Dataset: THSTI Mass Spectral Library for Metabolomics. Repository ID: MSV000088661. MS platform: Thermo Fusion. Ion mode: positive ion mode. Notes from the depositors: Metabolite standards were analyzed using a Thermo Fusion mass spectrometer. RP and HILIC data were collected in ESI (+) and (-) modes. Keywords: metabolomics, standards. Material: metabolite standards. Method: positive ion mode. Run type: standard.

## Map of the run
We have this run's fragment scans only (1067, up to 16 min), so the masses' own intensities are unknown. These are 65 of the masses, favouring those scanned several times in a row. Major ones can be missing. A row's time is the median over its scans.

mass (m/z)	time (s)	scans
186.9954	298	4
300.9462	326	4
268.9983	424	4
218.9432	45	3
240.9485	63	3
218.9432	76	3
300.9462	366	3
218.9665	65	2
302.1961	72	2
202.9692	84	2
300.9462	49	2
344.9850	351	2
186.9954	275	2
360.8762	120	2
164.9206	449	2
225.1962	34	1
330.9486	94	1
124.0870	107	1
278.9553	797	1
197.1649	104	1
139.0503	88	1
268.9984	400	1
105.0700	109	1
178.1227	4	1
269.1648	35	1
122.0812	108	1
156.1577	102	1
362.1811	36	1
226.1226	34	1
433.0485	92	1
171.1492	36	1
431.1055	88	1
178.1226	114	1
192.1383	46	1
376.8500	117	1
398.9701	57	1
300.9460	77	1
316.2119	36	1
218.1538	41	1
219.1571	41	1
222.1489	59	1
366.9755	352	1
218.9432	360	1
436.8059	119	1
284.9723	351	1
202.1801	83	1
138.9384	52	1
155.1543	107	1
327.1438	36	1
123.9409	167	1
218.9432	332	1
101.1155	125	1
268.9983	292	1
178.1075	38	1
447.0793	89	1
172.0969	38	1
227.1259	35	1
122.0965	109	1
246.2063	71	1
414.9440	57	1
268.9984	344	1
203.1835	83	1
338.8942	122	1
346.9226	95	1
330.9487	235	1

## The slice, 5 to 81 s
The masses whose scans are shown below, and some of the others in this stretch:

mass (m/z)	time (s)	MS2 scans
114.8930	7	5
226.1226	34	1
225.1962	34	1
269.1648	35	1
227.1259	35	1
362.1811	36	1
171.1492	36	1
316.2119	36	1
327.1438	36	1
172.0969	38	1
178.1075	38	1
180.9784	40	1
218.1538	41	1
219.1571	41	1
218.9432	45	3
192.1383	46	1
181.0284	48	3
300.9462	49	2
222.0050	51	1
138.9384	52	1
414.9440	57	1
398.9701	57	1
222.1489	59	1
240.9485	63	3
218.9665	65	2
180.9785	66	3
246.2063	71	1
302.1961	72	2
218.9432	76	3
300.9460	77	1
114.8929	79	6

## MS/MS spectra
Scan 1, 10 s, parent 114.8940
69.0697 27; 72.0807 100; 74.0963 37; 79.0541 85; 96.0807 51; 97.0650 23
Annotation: Unknown.

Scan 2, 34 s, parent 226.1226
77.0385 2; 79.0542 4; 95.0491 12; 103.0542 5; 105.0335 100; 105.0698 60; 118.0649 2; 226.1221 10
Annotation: C15H15NO, seen as [M+H]+. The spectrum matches N-phenethylbenzamide, c1(C(=O)NCCc2ccccc2)ccccc1 (MSI level 2).
Annotated peaks: 77.0385 C6H5+ phenyl; 79.0542 C6H7+ (*c1ccccc1); 95.0491 C6H7O+; 103.0542 C8H7+; 105.0335 C7H5O+ benzoyl; 105.0698 C8H9+ (*CCc1ccccc1); 226.1221 C15H16NO+ precursor

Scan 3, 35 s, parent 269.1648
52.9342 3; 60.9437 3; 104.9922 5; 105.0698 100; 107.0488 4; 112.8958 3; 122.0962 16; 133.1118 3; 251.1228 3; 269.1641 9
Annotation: Tentatively 1,3-Diphenethylurea, O=C(NCCc1ccccc1)NCCc1ccccc1 (C17H20N2O, [M+H]+).
Chance of each structure for C17H20N2O [M+H]+: 1,3-Diphenethylurea, O=C(NCCc1ccccc1)NCCc1ccccc1, p=0.65; none of these, p=0.35
Annotated peaks: 105.0698 C8H9+; 107.0488 C7H7O+; 122.0962 C8H12N+; 269.1641 C17H21N2O+ precursor

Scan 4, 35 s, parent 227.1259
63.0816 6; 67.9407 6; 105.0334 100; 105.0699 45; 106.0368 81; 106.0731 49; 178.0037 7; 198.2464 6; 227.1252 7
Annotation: Ion formula C15H16NO+; adduct and structure open. Class: Benzene and substituted derivatives. The selected precursor is its M+1 isotope peak.

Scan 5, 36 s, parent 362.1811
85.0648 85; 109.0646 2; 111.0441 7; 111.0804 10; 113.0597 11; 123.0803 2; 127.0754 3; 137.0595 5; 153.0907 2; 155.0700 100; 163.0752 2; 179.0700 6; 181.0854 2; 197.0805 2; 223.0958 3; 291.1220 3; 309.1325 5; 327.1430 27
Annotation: Likely formula C16H24O8 ([M+NH4]+, ion C16H28NO8+).
Annotated peaks: 85.0648 C5H9O+; 111.0441 C6H7O2+; 111.0804 C7H11O+; 113.0597 C6H9O2+; 137.0595 C8H9O2+; 155.0700 C8H11O3+; 179.0700 C10H11O3+; 309.1325 C16H21O6+; 327.1430 C16H23O7+

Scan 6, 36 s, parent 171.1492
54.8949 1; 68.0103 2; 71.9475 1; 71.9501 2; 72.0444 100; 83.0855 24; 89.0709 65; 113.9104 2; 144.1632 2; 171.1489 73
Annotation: Likely formula C9H18N2O ([M+H]+, ion C9H19N2O+).
Chance of each structure for C9H18N2O [M+H]+: 3-Cyclohexyl-1,1-dimethylurea, CN(C)C(=O)NC1CCCCC1, p=0.28; none of these, p=0.72
Annotated peaks: 72.0444 C3H6NO+; 83.0855 C6H11+; 89.0709 C3H9N2O+; 171.1489 C9H19N2O+ precursor

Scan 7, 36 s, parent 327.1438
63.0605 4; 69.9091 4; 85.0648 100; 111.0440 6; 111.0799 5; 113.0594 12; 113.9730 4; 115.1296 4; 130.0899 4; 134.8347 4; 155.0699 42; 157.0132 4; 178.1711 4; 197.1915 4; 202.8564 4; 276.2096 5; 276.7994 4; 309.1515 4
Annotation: Appears at about the same time as scan 5, and the two masses fit one molecule, C16H24O8, as [M+NH4]+ there and [M+H-H2O]+ here. So this ion is probably C16H23O7+.
Chance of each structure for C16H22O7 [M+H]+: CC(=O)C1CC1C(=O)OCCOCCOC(=O)C1CC1C(C)=O, p=0.07; CCC(C)C(=O)OCCCC(=O)OC1C2CC3C(=O)OC1C3O2, p=0.05; none of these, p=0.88
Annotated peaks: 85.0648 C5H9O+; 111.0440 C6H7O2+; 111.0799 C7H11O+; 113.0594 C6H9O2+; 155.0699 C8H11O3+; 157.0132 C6H5O5+

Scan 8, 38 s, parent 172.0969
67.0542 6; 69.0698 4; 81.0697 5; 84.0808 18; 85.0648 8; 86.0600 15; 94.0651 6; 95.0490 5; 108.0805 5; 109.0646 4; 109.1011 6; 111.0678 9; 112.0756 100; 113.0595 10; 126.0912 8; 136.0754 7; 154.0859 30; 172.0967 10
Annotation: Likely formula C8H13NO3 ([M+H]+, ion C8H14NO3+).
Annotated peaks: 67.0542 C5H7+; 69.0698 C5H9+; 81.0697 C6H9+; 84.0808 C5H10N+; 85.0648 C5H9O+; 86.0600 C4H8NO+; 94.0651 C6H8N+; 95.0490 C6H7O+; 108.0805 C7H10N+; 112.0756 C6H10NO+; 113.0595 C6H9O2+; 126.0912 C7H12NO+; 136.0754 C8H10NO+; 154.0859 C8H12NO2+; 172.0967 C8H14NO3+ precursor

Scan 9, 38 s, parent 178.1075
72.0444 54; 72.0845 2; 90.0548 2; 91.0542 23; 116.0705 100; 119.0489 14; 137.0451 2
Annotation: Ion formula C7H16NO4+; adduct and structure open.
Annotated peaks: 72.0444 C3H6NO+; 116.0705 C5H10NO2+

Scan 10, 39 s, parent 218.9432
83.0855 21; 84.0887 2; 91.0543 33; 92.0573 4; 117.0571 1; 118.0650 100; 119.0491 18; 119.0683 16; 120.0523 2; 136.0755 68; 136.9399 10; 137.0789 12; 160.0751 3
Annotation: No confident match or formula.

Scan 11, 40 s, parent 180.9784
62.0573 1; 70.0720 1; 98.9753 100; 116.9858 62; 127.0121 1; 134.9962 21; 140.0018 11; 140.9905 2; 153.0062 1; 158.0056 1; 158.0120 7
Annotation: Reads as inorganic or metal-containing ion.

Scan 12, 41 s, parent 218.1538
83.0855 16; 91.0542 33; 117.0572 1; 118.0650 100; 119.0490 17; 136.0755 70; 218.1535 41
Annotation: Likely formula C14H19NO ([M+H]+, ion C14H20NO+).
Chance of each structure for C14H19NO [M+H]+: 2-(cyclohexylamino)-1-phenylethanone, O=C(CNC1CCCCC1)c1ccccc1, p=0.35; none of these, p=0.65
Annotated peaks: 83.0855 C6H11+; 91.0542 C7H7+; 118.0650 C8H8N+; 119.0490 C8H7O+; 136.0755 C8H10NO+; 218.1535 C14H20NO+ precursor

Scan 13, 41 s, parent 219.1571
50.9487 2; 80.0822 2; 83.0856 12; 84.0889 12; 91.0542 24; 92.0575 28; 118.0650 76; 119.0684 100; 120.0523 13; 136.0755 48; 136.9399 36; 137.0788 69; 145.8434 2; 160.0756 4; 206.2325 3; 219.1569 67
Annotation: Ion formula C14H20NO+; adduct and structure open. The selected precursor is its M+1 isotope peak.

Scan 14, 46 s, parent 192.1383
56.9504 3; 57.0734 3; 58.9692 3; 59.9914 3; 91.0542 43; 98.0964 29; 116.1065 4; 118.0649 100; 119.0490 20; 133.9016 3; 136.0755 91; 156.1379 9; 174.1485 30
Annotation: Likely formula C12H17NO ([M+H]+, ion C12H18NO+).
Chance of each structure for C12H17NO [M+H]+: 2-(tert-butylamino)-1-phenylethanone, CC(C)(C)NCC(=O)c1ccccc1, p=0.50; none of these, p=0.50
Annotated peaks: 91.0542 C7H7+; 98.0964 C6H12N+; 116.1065 C6H14NO+; 118.0649 C8H8N+; 119.0490 C8H7O+; 136.0755 C8H10NO+

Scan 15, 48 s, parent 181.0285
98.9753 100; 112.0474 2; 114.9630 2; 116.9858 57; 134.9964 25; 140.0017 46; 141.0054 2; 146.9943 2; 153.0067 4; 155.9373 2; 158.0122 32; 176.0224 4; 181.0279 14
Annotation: Probably not a sample metabolite as such: calcium adduct ion, CaC6H9N2O2+.

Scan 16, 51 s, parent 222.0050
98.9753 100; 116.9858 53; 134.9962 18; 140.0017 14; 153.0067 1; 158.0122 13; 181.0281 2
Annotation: Probably not a sample metabolite as such: calcium adduct ion, CaC6H9NO4Na+.

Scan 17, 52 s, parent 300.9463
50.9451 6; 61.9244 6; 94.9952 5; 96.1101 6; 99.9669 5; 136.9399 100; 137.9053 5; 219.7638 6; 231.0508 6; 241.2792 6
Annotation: Reads as inorganic or metal-containing ion.

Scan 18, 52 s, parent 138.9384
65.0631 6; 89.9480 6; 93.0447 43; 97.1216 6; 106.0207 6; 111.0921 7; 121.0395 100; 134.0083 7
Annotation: Unassigned.

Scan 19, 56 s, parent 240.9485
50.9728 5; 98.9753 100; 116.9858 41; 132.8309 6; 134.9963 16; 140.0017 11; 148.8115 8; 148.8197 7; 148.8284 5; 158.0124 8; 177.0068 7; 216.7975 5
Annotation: Probably not a sample metabolite as such: calcium adduct ion, CaC7H5O5S+.

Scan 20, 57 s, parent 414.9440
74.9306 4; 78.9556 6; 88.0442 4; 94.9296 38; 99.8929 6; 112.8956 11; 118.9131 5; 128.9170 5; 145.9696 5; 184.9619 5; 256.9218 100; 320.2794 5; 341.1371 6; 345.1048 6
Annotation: Reads as inorganic or metal-containing ion.

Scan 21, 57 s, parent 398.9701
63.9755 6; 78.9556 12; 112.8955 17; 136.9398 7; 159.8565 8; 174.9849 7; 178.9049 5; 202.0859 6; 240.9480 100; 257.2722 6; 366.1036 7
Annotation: Reads as inorganic or metal-containing ion.

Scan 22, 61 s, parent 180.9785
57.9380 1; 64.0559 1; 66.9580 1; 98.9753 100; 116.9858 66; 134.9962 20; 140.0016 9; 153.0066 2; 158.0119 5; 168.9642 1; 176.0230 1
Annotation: Reads as inorganic or metal-containing ion.

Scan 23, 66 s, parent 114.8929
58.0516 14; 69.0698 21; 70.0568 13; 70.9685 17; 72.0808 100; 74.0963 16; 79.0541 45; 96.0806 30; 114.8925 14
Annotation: Unassigned.

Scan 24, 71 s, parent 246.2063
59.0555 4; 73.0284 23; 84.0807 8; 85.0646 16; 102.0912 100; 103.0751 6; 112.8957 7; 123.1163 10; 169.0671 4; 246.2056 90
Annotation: Likely CC1(C)CC(OCCO)CC(C)(C)N1CCO (C13H27NO3, [M+H]+).
Chance of each structure for C13H27NO3 [M+H]+: CC1(C)CC(OCCO)CC(C)(C)N1CCO, p=0.71; 1,3-bis(2-hydroxyethyl)-2,2,6,6-tetramethylpiperidin-4-ol, CC1(C)CC(O)C(CCO)C(C)(C)N1CCO, p=0.03; none of these, p=0.26
Annotated peaks: 73.0284 C3H5O2+; 84.0807 C5H10N+ tetrahydropyridinium (piperidine type); 85.0646 C5H9O+; 102.0912 C5H12NO+; 103.0751 C5H11O2+; 123.1163 C9H15+; 246.2056 C13H28NO3+ precursor

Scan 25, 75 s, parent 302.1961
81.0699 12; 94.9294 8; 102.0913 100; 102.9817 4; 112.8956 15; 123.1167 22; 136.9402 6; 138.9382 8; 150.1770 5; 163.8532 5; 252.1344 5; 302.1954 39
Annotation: Tentative composition C15H28NO5+. A better scan would help confirm this.
Chance of each structure for C15H27NO5 [M+H]+: CC1(C)CC(OC(=O)CCC(=O)O)CC(C)(C)N1CCO, p=0.13; CCON1C(C)(C)CC(OC(=O)CCC(=O)O)CC1(C)C, p=0.05; none of these, p=0.82
Annotated peaks: 81.0699 C6H9+; 102.0913 C5H12NO+; 123.1167 C9H15+; 302.1954 C15H28NO5+ precursor

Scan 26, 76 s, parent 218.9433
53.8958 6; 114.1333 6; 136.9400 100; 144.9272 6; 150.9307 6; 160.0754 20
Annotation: Probably not a sample metabolite as such: salt cluster ion, C4H6O4NaK2+. A better scan would help confirm this.

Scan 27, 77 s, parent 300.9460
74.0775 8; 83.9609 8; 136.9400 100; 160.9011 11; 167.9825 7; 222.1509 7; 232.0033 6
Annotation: Reads as inorganic or metal-containing ion.

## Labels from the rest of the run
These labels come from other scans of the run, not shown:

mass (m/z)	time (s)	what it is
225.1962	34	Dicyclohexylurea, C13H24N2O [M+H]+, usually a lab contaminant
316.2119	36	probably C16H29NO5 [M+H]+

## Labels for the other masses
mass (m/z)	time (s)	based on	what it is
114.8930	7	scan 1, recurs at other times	no label (perhaps background, or a peak's tail)
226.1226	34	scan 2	putatively N-phenethylbenzamide, C15H15NO [M+H]+
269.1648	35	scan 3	tentatively 1,3-Diphenethylurea, C17H20N2O [M+H]+
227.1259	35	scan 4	perhaps an isotope peak of C15H16NO+
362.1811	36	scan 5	probably C16H24O8 [M+NH4]+
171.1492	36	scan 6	probably C9H18N2O [M+H]+
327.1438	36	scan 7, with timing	probably [M+H-H2O]+ of the molecule that gives 362.1811 (C16H24O8)
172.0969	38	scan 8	probably C8H13NO3 [M+H]+
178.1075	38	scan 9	C7H16NO4+
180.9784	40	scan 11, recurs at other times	probably an inorganic or metal-containing ion (perhaps background, or a peak's tail)
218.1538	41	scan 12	probably C14H19NO [M+H]+
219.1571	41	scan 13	perhaps an isotope peak of C14H20NO+
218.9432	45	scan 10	no label
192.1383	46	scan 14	probably C12H17NO [M+H]+
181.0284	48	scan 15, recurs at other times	probably a calcium adduct ion (perhaps background, or a peak's tail)
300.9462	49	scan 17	probably an inorganic or metal-containing ion
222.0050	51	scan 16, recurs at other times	probably a calcium adduct ion (perhaps background, or a peak's tail)
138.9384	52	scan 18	no label
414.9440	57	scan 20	probably an inorganic or metal-containing ion
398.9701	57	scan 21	probably an inorganic or metal-containing ion
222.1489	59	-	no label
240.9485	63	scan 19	probably a calcium adduct ion
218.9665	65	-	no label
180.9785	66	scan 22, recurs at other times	probably an inorganic or metal-containing ion (perhaps background, or a peak's tail)
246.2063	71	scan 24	likely CC1(C)CC(OCCO)CC(C)(C)N1CCO, C13H27NO3 [M+H]+, usually a lab contaminant
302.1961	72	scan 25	tentatively C15H28NO5+
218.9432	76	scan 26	probably a salt cluster ion
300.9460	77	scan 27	probably an inorganic or metal-containing ion
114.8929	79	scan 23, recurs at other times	no label (perhaps background, or a peak's tail)

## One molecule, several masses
- At 36 s, 2 masses probably come from one molecule, C16H24O8: 362.1811 [M+NH4]+ and 327.1438 [M+H-H2O]+.